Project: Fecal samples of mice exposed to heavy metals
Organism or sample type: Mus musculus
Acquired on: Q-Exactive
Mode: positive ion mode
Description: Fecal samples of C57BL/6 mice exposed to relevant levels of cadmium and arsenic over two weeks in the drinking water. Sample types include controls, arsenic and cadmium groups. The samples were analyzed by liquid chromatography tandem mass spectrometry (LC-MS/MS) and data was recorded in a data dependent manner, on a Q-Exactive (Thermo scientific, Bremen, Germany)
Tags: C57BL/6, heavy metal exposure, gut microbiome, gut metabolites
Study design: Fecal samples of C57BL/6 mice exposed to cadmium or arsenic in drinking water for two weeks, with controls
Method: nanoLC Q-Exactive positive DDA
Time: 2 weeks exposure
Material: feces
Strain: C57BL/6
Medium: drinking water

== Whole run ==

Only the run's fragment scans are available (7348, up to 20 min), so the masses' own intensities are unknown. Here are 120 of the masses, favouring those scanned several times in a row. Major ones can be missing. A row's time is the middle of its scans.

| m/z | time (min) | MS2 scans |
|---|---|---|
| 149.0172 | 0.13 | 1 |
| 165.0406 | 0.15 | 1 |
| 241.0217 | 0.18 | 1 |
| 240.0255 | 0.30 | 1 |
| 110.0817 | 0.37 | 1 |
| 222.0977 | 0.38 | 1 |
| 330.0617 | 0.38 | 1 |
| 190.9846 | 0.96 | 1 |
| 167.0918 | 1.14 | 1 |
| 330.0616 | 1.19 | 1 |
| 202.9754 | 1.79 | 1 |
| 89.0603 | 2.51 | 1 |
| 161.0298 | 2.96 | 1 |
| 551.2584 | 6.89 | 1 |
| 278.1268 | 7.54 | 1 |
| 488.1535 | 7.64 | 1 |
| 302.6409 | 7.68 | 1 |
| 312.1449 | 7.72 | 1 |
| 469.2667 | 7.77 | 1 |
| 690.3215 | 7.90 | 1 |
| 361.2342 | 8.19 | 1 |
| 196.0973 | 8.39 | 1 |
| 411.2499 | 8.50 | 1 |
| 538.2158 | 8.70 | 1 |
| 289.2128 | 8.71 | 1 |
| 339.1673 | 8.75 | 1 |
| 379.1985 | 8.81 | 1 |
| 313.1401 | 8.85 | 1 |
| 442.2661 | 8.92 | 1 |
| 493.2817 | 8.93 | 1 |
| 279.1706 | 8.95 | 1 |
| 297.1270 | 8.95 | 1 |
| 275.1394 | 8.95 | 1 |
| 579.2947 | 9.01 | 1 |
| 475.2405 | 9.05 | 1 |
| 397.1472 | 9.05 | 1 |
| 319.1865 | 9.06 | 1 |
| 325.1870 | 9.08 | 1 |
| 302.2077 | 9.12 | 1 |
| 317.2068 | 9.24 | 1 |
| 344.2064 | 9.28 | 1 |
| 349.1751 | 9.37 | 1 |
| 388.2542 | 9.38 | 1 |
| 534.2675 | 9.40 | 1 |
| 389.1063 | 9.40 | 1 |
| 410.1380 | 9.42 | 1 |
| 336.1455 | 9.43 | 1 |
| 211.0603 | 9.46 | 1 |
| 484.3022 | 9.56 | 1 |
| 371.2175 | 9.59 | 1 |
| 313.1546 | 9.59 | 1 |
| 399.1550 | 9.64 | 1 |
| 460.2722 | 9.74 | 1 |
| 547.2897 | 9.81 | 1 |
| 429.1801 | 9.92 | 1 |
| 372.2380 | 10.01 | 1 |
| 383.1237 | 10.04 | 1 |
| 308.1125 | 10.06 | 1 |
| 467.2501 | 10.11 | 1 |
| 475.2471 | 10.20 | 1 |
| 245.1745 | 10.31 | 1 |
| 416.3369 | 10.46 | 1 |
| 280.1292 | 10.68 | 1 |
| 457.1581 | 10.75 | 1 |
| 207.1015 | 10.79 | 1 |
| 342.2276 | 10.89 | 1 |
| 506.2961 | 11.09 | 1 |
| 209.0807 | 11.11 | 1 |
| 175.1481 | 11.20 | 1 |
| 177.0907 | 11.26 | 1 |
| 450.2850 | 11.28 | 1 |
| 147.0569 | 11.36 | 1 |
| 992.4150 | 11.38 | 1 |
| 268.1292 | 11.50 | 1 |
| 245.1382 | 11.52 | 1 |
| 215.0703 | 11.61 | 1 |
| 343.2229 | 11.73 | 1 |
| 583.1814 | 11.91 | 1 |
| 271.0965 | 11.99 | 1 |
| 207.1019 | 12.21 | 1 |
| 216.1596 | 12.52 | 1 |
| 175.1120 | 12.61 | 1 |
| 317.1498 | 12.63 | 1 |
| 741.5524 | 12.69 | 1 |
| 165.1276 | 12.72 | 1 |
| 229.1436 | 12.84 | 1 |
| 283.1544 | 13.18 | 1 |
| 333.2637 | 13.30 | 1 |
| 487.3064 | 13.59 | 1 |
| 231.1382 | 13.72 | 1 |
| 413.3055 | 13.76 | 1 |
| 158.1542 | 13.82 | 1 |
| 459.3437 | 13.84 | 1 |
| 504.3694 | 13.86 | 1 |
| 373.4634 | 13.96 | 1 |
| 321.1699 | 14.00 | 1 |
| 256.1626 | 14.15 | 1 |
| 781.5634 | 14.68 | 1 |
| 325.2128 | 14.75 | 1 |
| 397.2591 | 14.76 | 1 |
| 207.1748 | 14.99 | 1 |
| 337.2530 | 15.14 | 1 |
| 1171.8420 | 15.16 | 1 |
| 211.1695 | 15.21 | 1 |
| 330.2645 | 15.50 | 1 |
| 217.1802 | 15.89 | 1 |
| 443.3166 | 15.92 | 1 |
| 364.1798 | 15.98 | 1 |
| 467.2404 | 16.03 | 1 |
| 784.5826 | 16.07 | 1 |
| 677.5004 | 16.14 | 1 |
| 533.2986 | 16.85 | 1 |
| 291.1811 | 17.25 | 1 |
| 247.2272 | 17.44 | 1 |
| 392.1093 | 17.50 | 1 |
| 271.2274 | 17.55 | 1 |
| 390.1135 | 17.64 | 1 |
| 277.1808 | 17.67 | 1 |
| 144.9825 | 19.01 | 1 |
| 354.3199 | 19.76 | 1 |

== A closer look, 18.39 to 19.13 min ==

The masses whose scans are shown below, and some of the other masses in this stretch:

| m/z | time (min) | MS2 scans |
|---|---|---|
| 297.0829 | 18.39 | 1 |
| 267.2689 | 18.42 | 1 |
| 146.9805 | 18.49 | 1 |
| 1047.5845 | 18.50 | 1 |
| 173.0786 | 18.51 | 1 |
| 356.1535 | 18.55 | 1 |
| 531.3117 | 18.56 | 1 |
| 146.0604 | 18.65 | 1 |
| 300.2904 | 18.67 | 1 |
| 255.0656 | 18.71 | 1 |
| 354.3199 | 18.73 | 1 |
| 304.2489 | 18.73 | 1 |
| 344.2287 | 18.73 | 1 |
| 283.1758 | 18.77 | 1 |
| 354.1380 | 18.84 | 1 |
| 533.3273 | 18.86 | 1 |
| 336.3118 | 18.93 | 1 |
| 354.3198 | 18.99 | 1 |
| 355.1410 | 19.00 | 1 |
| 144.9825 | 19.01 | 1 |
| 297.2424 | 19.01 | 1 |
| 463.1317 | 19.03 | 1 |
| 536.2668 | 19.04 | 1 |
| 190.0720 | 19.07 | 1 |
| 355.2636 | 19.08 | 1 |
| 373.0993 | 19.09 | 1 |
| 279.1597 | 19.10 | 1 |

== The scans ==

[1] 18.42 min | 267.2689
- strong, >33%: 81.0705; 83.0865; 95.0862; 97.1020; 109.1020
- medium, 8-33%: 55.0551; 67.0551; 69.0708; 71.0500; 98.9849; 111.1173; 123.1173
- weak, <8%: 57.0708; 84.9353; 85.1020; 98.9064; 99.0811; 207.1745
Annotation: Tentatively the lipid FOH 18:2 (C18H34O, [M+H]+). Estimated probability 0.53.
Assigned peaks:
123.1173: C9H15+
111.1173: C8H15+
109.1020: C8H13+
99.0811: C6H11O+
97.1020: C7H13+
95.0862: C7H11+
85.1020: C6H13+
83.0865: C6H11+
81.0705: C6H9+
71.0500: C4H7O+
69.0708: C5H9+
67.0551: C5H7+
57.0708: C4H9+
55.0551: C4H7+

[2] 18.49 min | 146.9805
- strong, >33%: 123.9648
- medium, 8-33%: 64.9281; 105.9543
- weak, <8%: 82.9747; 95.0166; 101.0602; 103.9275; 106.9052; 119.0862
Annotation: Likely inorganic or metal-containing ion. Estimated probability 0.80.

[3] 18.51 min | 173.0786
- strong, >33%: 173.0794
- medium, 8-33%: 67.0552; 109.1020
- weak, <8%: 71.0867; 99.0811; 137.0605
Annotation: Fragments with one fitting formula: 71.0867 C5H11+.

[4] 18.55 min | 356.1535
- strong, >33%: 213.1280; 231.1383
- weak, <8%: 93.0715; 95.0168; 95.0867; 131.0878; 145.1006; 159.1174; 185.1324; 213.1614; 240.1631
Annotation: Best ion formula, uncertain: C17H26NO5S+. Estimated probability 0.71.
Assigned peaks:
231.1383: C15H19O2+
213.1280: C15H17O+
185.1324: C14H17+
159.1174: C12H15+
95.0168: C2H7O2S+

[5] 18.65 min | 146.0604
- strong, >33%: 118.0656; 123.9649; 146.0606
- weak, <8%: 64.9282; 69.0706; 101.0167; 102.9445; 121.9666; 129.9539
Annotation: Ion formula C9H8NO+; adduct and structure open. This scan alone may not settle the call. Estimated probability 0.98.
Assigned peaks:
146.0606: C9H8NO+ (precursor)
118.0656: C8H8N+ loss of CO

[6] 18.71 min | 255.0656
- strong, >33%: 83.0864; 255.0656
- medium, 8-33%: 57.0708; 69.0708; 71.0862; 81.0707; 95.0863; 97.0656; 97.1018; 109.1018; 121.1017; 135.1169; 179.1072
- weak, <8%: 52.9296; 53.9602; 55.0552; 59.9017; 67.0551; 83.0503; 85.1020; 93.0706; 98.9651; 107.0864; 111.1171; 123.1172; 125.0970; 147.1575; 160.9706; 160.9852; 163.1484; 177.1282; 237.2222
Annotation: Fragments with one fitting formula: 97.0656 C6H9O+, 85.1020 C6H13+, 83.0864 C6H11+, 83.0503 C5H7O+, 81.0707 C6H9+, 71.0862 C5H11+, 69.0708 C5H9+, 67.0551 C5H7+, 57.0708 C4H9+, 55.0552 C4H7+.

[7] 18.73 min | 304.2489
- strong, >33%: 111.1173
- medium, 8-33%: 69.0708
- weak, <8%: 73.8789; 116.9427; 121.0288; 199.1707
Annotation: Likely 2,2,4-Trimethyl-1,3-pentadienol diisobutyrate, CC(C)C(=O)OCC(C)(C)C(OC(=O)C(C)C)C(C)C (C16H30O4, [M+NH4]+). Estimated probability 0.87. Class: Carboxylic acids and derivatives.
Assigned peaks:
199.1707: C12H23O2+
111.1173: C8H15+
69.0708: C5H9+
Ranked candidates for C16H30O4 [M+NH4]+:
87% 2,2,4-Trimethyl-1,3-pentadienol diisobutyrate, CC(C)C(=O)OCC(C)(C)C(OC(=O)C(C)C)C(C)C
4% (3-butanoyloxy-2,2,4-trimethylpentyl) butanoate, CCCC(=O)OCC(C)(C)C(OC(=O)CCC)C(C)C
9% not listed

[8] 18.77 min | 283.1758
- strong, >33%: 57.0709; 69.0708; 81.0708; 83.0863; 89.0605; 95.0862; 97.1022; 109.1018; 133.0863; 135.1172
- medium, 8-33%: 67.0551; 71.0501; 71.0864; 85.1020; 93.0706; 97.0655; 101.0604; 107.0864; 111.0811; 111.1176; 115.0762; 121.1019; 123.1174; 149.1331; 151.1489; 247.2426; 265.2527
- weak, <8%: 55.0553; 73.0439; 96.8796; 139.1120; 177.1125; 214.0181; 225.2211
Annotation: Best ion formula, uncertain: C12H27O7+. This scan alone may not settle the call. Estimated probability 0.72.
Assigned peaks:
177.1125: C8H17O4+
151.1489: C11H19+
149.1331: C11H17+
139.1120: C9H15O+
135.1172: C10H15+
133.0863: C6H13O3+
123.1174: C9H15+
121.1019: C9H13+
115.0762: C6H11O2+
111.1176: C8H15+
111.0811: C7H11O+
109.1018: C8H13+
107.0864: C8H11+
101.0604: C5H9O2+
97.1022: C7H13+
97.0655: C6H9O+
95.0862: C7H11+
93.0706: C7H9+
89.0605: C4H9O2+
85.1020: C6H13+
83.0863: C6H11+
81.0708: C6H9+
71.0864: C5H11+
71.0501: C4H7O+
69.0708: C5H9+
67.0551: C5H7+
57.0709: C4H9+
55.0553: C4H7+
Ranked candidates for C12H26O7 [M+H]+:
18% Hexaethylene glycol, OCCOCCOCCOCCOCCOCCO
82% not listed

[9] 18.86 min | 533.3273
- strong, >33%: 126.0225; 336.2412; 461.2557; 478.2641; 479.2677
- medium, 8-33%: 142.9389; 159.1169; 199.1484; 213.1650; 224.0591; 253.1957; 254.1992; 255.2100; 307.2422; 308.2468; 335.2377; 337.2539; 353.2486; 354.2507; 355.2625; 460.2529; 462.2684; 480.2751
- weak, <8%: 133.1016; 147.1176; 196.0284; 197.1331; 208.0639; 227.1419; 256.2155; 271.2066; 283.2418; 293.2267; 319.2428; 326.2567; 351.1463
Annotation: [M+NH4]+ of C26H45NO7S; a weak lead is CC(CC(O)C(=O)NCCS(=O)(=O)O)C1CCC2C3C(O)CC4CC(O)CCC4(C)C3CCC12C or something close to it. Estimated probability 0.68. Class: Steroids and steroid derivatives.
Assigned peaks:
462.2684: C26H40NO4S+
460.2529: C23H40O7S+•
355.2625: C19H35N2O4+
354.2507: C16H36NO7+
336.2412: C16H34NO6+
308.2468: C18H32N2O2+•
271.2066: C19H27O+
253.1957: C19H25+
224.0591: C7H14NO5S+
213.1650: C16H21+
199.1484: C15H19+
197.1331: C15H17+
196.0284: C5H10NO5S+
159.1169: C12H15+
126.0225: C2H8NO3S+
Ranked candidates for C26H45NO7S [M+NH4]+:
34% CC(CC(O)C(=O)NCCS(=O)(=O)O)C1CCC2C3C(O)CC4CC(O)CCC4(C)C3CCC12C
66% not listed

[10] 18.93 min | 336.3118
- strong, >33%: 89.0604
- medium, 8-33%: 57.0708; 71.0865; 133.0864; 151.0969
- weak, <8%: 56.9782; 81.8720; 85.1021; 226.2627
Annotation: [M+NH4]+ of C18H38O4; probably Triethylene Glycol Monododecyl Ether, CCCCCCCCCCCCOCCOCCOCCO or a near isomer. Estimated probability 0.77. Class: Organooxygen compounds.
Assigned peaks:
151.0969: C6H15O4+
85.1021: C6H13+
71.0865: C5H11+
57.0708: C4H9+

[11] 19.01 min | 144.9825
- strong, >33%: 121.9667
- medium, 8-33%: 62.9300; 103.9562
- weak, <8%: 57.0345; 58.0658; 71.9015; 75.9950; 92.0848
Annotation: Likely inorganic or metal-containing ion. This scan alone may not settle the call. Estimated probability 0.78.

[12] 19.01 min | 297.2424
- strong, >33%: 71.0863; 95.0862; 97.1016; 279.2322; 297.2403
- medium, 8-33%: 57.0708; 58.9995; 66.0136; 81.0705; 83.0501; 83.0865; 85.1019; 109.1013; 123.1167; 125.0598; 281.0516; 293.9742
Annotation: Losses from the precursor: H2O to 279.2322. Fragments with one fitting formula: 123.1167 C9H15+, 109.1013 C8H13+, 97.1016 C7H13+, 95.0862 C7H11+, 85.1019 C6H13+, 83.0865 C6H11+, 83.0501 C5H7O+, 81.0705 C6H9+, 71.0863 C5H11+, 57.0708 C4H9+. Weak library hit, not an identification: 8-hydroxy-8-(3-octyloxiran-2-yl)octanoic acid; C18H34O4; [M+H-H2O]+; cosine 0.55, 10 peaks.

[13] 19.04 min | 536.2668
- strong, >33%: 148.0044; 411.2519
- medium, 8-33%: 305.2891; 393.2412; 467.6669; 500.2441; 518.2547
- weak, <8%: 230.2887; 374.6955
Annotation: [M+Na]+ of C26H43NO7S; probably CC(CCC(=O)NCCS(=O)(=O)O)C1CCC2C3C(O)CC4CC(=O)CCC4(C)C3CC(O)C12C or a near isomer. Estimated probability 0.79. Class: Steroids and steroid derivatives.
Assigned peaks:
518.2547: C26H41NNaO6S+ loss of H2O
411.2519: C24H36NaO4+
Ranked candidates for C26H43NO7S [M+Na]+:
29% CC(CCC(=O)NCCS(=O)(=O)O)C1CCC2C3C(O)CC4CC(=O)CCC4(C)C3CC(O)C12C
71% not listed

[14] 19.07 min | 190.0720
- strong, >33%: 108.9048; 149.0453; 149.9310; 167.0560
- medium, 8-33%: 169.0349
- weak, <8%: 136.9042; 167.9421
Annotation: Likely siloxane background ion. Estimated probability 0.95.

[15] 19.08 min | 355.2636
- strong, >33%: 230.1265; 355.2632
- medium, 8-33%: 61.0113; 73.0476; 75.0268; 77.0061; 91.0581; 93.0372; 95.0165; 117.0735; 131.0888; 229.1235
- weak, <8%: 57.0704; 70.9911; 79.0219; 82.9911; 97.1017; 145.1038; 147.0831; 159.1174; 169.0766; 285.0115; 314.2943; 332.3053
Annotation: Ion formula C24H35O2+; adduct and structure open. This scan alone may not settle the call. Some main peaks are unassigned, so the spectrum may be mixed.

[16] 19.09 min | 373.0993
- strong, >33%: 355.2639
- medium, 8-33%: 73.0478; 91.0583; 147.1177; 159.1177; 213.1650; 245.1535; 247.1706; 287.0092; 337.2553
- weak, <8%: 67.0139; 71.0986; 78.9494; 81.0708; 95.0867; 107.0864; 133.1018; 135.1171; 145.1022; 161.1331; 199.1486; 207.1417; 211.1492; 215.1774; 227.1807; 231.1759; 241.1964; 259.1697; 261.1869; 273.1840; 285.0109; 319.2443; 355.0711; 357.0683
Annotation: Fragments with one fitting formula: 159.1177 C12H15+, 147.1177 C11H15+.

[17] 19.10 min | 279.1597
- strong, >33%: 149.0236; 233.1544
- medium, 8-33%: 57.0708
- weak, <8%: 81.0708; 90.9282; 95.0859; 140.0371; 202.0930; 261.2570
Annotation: [M+H]+ of C16H22O4; probably Dibutyl phthalate, CCCCOC(=O)c1ccccc1C(=O)OCCCC or a near isomer. Estimated probability 0.79. Class: Benzene and substituted derivatives.
Assigned peaks:
233.1544: C15H21O2+ loss of CH2O2
149.0236: C8H5O3+
95.0859: C7H11+
81.0708: C6H9+
57.0708: C4H9+

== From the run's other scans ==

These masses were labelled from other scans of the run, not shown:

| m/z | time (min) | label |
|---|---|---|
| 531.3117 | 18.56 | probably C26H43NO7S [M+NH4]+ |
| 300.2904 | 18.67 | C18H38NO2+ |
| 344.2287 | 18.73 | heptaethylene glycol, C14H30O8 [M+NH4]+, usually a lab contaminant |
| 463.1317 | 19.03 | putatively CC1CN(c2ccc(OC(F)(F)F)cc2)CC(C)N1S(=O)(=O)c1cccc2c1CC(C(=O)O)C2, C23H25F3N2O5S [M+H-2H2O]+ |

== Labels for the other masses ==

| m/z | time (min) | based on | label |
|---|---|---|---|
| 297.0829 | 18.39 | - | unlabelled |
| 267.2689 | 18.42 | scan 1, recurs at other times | tentatively FOH 18:2, C18H34O [M+H]+ (perhaps background, or a peak's tail) |
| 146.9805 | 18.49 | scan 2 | probably an inorganic or metal-containing ion |
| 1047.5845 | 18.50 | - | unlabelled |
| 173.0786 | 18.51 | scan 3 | unlabelled |
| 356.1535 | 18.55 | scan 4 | tentatively C17H26NO5S+ |
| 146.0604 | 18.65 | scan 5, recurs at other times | probably C9H8NO+ (perhaps background, or a peak's tail) |
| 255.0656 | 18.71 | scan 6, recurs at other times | unlabelled (perhaps background, or a peak's tail) |
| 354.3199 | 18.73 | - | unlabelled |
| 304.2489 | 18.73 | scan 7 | likely 2,2,4-Trimethyl-1,3-pentadienol diisobutyrate, C16H30O4 [M+NH4]+, usually a lab contaminant |
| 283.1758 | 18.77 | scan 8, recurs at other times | tentatively C12H27O7+ (perhaps background, or a peak's tail) |
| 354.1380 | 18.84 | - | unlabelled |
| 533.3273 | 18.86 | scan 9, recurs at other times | tentatively CC(CC(O)C(=O)NCCS(=O)(=O)O)C1CCC2C3C(O)CC4CC(O)CCC4(C)C3CCC12C or an isomer, C26H45NO7S [M+NH4]+ (perhaps background, or a peak's tail) |
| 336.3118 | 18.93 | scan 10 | likely Triethylene Glycol Monododecyl Ether or an isomer, C18H38O4 [M+NH4]+, usually a lab contaminant |
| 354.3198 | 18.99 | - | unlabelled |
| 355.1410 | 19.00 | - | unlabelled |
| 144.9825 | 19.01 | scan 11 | probably an inorganic or metal-containing ion |
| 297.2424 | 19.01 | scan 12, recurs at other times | unlabelled (perhaps background, or a peak's tail) |
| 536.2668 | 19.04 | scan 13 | likely CC(CCC(=O)NCCS(=O)(=O)O)C1CCC2C3C(O)CC4CC(=O)CCC4(C)C3CC(O)C12C or an isomer, C26H43NO7S [M+Na]+ |
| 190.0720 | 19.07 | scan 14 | probably a siloxane background ion |
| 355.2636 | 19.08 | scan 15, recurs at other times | probably C24H35O2+ (the spectrum may be mixed) (perhaps background, or a peak's tail) |
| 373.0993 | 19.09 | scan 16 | unlabelled |
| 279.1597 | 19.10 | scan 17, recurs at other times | likely Dibutyl phthalate or an isomer, C16H22O4 [M+H]+, usually a lab contaminant (perhaps background, or a peak's tail) |